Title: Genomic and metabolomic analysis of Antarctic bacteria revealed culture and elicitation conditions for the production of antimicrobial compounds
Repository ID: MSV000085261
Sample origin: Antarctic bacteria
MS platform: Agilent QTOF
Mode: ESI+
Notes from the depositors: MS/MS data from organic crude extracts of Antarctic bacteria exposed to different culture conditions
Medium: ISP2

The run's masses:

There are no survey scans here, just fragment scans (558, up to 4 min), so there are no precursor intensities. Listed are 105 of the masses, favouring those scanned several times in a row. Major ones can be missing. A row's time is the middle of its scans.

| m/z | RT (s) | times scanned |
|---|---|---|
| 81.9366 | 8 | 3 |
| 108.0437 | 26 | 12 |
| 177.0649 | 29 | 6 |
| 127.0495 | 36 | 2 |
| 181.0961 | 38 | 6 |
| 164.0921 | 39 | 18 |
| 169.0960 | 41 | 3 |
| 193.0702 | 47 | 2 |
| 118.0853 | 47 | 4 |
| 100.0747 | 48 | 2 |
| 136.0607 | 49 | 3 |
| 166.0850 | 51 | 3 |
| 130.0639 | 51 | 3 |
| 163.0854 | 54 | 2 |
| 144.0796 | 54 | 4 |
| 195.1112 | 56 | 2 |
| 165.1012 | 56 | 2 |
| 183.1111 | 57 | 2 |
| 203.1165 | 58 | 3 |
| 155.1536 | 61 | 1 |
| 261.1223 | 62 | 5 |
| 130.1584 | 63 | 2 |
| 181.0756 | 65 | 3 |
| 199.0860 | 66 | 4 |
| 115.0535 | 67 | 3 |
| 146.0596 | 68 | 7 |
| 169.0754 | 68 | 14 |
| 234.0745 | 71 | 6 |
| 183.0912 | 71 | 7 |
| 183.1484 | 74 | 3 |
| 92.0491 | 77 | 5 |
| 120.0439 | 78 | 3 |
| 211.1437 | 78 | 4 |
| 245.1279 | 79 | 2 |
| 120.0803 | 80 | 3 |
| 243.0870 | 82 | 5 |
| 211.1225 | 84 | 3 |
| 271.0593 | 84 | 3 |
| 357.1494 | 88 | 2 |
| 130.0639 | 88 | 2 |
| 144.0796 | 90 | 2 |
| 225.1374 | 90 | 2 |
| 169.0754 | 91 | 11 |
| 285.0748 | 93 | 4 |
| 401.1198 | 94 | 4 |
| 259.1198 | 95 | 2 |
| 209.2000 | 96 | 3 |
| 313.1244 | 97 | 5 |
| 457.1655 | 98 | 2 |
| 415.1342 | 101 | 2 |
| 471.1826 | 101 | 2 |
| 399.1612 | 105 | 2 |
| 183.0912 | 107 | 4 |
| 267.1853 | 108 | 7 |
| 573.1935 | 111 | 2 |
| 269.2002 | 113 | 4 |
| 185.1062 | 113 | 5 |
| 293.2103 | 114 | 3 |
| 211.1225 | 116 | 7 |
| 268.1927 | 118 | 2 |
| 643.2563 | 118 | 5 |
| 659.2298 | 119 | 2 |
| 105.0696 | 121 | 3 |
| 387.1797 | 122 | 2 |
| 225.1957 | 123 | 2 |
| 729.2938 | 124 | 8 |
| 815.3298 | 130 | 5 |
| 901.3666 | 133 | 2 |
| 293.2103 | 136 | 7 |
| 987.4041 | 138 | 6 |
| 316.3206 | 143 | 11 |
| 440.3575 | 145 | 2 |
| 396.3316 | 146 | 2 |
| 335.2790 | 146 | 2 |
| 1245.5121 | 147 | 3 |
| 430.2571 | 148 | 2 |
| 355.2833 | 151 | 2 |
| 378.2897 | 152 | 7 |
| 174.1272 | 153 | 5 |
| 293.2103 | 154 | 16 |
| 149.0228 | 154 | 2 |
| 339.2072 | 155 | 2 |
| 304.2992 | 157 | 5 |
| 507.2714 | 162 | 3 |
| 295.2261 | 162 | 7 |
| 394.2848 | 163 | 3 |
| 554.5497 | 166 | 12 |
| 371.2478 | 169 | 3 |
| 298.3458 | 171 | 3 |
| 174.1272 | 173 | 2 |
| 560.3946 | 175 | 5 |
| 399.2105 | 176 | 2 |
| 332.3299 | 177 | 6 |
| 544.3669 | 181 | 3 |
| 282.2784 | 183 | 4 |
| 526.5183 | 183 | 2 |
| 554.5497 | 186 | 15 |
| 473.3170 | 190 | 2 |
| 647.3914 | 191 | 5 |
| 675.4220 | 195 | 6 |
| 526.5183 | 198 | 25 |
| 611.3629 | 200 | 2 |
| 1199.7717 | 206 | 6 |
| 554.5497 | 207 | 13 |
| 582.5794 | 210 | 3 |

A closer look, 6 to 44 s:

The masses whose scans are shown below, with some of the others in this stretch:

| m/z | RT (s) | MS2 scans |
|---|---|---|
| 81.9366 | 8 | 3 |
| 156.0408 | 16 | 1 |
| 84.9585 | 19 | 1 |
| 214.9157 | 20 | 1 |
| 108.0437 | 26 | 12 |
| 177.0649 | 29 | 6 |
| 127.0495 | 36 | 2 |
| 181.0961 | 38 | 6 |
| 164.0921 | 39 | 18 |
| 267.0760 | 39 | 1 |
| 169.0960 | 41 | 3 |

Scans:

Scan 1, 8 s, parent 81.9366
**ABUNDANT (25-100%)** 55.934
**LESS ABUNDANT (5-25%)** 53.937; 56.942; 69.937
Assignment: Likely inorganic or metal-containing ion.

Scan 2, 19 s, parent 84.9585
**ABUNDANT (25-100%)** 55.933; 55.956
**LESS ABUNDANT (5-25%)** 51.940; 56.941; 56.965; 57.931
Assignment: Likely inorganic or metal-containing ion.

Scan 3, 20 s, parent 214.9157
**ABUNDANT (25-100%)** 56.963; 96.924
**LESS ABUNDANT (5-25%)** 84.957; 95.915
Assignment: Likely inorganic or metal-containing ion.

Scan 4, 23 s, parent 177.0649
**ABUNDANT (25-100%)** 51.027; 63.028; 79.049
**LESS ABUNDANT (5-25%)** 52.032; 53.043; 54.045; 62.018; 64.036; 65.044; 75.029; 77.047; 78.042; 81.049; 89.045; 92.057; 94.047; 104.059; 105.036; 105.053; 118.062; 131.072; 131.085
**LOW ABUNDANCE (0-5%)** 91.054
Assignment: Ion formula probably C9H9N2O2+. Some main peaks are unassigned, so the spectrum may be mixed.

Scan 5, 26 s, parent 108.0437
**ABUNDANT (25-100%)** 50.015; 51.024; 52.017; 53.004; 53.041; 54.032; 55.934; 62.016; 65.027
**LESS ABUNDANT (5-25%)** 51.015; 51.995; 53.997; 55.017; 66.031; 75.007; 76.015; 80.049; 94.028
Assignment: C6H6NO+; most likely C6H5NO as [M+H]+. No structure assigned. This scan alone may not settle the call.
Peak formulas, by exact mass: 51.024: C4H3+; 52.017: C3H2N+; 53.004: C3HO+; 53.997: C2NO+; 55.017: C3H3O+; 80.049: C5H6N+; 94.028: C5H4NO+

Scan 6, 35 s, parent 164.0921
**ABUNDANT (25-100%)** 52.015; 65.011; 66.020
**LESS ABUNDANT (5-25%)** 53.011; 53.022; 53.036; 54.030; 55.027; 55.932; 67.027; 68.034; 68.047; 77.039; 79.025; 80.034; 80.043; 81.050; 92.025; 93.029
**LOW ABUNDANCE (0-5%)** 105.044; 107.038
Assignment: Ion formula C7H10N5+; adduct and structure open. This scan alone may not settle the call. Some main peaks are unassigned, so the spectrum may be mixed.

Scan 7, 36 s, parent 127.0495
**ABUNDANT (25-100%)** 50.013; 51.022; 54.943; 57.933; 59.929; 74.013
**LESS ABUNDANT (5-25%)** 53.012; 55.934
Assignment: Ion formula C5H7N2O2+; adduct and structure open. This scan alone may not settle the call. Some main peaks are unassigned, so the spectrum may be mixed.

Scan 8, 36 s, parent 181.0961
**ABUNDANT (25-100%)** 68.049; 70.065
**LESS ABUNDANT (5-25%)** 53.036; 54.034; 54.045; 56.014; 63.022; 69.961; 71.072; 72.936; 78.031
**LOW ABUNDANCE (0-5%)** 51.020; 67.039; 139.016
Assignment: Ion formula C9H13N2O2+; adduct and structure open.
Peak formulas, by exact mass: 54.034: C3H4N+; 56.014: C2H2NO+; 63.022: C5H3+; 68.049: C4H6N+; 70.065: C4H8N+

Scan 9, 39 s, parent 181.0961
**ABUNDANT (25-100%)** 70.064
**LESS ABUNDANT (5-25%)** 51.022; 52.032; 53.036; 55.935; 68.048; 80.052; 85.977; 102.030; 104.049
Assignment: Ion formula C9H13N2O2+; adduct and structure open.
Peak formulas, by exact mass: 51.022: C4H3+; 68.048: C4H6N+; 70.064: C4H8N+; 104.049: C7H6N+

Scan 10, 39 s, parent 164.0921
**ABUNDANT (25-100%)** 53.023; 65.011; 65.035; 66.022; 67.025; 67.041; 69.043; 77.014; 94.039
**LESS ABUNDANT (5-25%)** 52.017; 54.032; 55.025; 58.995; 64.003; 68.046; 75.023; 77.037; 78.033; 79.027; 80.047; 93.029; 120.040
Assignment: C7H10N5+; most likely C7H9N5 as [M+H]+. No structure assigned.
Peak formulas, by exact mass: 52.017: C3H2N+; 69.043: C3H5N2+; 77.014: C4HN2+; 78.033: C5H4N+; 94.039: C4H4N3+
Ranked candidates for C7H9N5 [M+H]+: 6-dimethylaminopurine, CN(C)c1ncnc2nc[nH]c12, p=29%; something else, p=71%

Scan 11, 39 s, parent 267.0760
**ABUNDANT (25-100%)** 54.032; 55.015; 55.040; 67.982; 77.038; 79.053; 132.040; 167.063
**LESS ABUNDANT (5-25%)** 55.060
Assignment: Ion formula probably C15H11N2O3+. This scan alone may not settle the call.

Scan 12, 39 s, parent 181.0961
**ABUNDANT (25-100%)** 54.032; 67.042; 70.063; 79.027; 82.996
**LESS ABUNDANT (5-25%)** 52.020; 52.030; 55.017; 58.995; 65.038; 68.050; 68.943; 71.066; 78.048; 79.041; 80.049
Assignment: Ion formula probably C9H13N2O2+. Some main peaks are unassigned, so the spectrum may be mixed.

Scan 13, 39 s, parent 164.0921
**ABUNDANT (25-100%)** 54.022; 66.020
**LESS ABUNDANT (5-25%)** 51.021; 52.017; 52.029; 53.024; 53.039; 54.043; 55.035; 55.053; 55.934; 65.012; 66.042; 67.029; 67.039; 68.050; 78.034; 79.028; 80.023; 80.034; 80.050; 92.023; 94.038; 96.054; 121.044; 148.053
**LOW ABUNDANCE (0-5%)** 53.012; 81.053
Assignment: C7H10N5+; most likely C7H9N5 as [M+H]+. No structure assigned.
Peak formulas, by exact mass: 52.017: C3H2N+; 53.012: C2HN2+; 53.039: C4H5+; 55.053: C4H7+; 65.012: C3HN2+; 67.029: C3H3N2+; 68.050: C4H6N+; 78.034: C5H4N+; 79.028: C4H3N2+; 80.023: C3H2N3+; 80.050: C5H6N+; 92.023: C4H2N3+; 94.038: C4H4N3+; 96.054: C4H6N3+
Ranked candidates for C7H9N5 [M+H]+: 6-dimethylaminopurine, CN(C)c1ncnc2nc[nH]c12, p=23%; something else, p=77%

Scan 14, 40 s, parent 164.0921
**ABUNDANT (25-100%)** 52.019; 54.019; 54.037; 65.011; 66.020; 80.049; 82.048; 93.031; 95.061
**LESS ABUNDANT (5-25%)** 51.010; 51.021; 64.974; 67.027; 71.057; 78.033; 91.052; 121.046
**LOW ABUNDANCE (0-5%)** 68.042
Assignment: C7H10N5+; most likely C7H9N5 as [M+H]+. No structure assigned.
Peak formulas, by exact mass: 51.021: C4H3+; 52.019: C3H2N+; 78.033: C5H4N+; 80.049: C5H6N+; 95.061: C5H7N2+
Ranked candidates for C7H9N5 [M+H]+: 6-dimethylaminopurine, CN(C)c1ncnc2nc[nH]c12, p=39%; something else, p=61%

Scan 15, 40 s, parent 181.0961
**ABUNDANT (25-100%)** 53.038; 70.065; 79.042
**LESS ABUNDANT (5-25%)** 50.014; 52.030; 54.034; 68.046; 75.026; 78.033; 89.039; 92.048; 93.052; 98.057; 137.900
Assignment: Ion formula probably C9H13N2O2+.
Peak formulas, by exact mass: 53.038: C4H5+; 54.034: C3H4N+; 70.065: C4H8N+; 78.033: C5H4N+; 89.039: C7H5+; 92.048: C6H6N+

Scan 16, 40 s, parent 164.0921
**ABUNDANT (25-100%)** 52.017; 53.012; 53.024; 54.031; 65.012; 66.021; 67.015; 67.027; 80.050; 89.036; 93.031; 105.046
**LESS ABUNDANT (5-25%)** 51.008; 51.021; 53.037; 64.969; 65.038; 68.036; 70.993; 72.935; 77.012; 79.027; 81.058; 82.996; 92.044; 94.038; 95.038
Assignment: C7H10N5+; most likely C7H9N5 as [M+H]+. No structure assigned.
Peak formulas, by exact mass: 52.017: C3H2N+; 53.037: C4H5+; 65.012: C3HN2+; 77.012: C4HN2+; 80.050: C5H6N+; 94.038: C4H4N3+; 105.046: C6H5N2+
Ranked candidates: 6-dimethylaminopurine, CN(C)c1ncnc2nc[nH]c12 as [M+H]+, p=35%; 3,9-dimethyladenine, Cn1cnc2c(N)nc[n+](C)c21 as [M]+, p=5%; something else, p=60%

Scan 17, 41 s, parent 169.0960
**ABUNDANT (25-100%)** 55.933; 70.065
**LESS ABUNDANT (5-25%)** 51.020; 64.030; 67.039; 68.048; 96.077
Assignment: C8H13N2O2+; most likely C8H12N2O2 as [M+H]+. No structure assigned. This scan alone may not settle the call.
Peak formulas, by exact mass: 68.048: C4H6N+; 70.065: C4H8N+

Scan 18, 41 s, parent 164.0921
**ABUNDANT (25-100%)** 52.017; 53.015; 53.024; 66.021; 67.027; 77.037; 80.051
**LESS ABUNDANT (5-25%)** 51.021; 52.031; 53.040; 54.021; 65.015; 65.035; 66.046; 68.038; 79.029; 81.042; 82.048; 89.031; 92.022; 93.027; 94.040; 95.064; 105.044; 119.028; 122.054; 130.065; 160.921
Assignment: C7H10N5+; most likely C7H9N5 as [M+H]+. No structure assigned.
Peak formulas, by exact mass: 52.017: C3H2N+; 53.015: C2HN2+; 53.040: C4H5+; 65.015: C3HN2+; 79.029: C4H3N2+; 94.040: C4H4N3+; 105.044: C6H5N2+
Ranked candidates for C7H9N5 [M+H]+: 6-dimethylaminopurine, CN(C)c1ncnc2nc[nH]c12, p=26%; something else, p=74%

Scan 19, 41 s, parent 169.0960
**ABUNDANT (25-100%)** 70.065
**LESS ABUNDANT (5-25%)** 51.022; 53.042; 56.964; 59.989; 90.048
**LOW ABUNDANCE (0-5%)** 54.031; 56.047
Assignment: Ion formula probably C8H13N2O2+.
Peak formulas, by exact mass: 51.022: C4H3+; 70.065: C4H8N+

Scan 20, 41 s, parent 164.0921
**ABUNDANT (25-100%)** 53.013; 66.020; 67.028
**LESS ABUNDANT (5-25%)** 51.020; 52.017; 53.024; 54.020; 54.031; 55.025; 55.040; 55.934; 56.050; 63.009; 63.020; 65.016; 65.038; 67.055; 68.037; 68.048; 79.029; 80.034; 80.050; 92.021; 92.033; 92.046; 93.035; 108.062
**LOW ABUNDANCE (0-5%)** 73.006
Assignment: [M+H]+ of C7H9N5, probably 6-dimethylaminopurine, CN(C)c1ncnc2nc[nH]c12.
Peak formulas, by exact mass: 52.017: C3H2N+; 53.013: C2HN2+; 56.050: C3H6N+; 67.028: C3H3N2+; 68.048: C4H6N+; 79.029: C4H3N2+; 80.050: C5H6N+
Ranked candidates for C7H9N5 [M+H]+: 6-dimethylaminopurine, CN(C)c1ncnc2nc[nH]c12, p=82%; something else, p=18%

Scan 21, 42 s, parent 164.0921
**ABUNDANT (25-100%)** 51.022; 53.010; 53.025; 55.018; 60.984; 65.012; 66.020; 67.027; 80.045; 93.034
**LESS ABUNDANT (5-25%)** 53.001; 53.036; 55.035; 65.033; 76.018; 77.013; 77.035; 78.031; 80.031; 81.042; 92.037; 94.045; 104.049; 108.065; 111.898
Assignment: Ion formula C7H10N5+; adduct and structure open. This scan alone may not settle the call. Some main peaks are unassigned, so the spectrum may be mixed.

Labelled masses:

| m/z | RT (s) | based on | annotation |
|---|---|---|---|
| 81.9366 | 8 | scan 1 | probably an inorganic or metal-containing ion |
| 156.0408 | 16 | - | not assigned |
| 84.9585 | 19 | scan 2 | probably an inorganic or metal-containing ion |
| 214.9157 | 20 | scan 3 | probably an inorganic or metal-containing ion |
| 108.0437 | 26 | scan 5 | probably C6H5NO [M+H]+ |
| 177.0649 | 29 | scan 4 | tentatively C9H9N2O2+ (the spectrum may be mixed) |
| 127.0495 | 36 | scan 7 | probably C5H7N2O2+ (the spectrum may be mixed) |
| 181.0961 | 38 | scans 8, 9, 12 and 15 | C9H13N2O2+ |
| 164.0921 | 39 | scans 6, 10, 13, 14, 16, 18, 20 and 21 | likely 6-dimethylaminopurine, C7H9N5 [M+H]+ |
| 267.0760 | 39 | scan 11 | tentatively C15H11N2O3+ |
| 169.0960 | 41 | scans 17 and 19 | probably C8H12N2O2 [M+H]+ |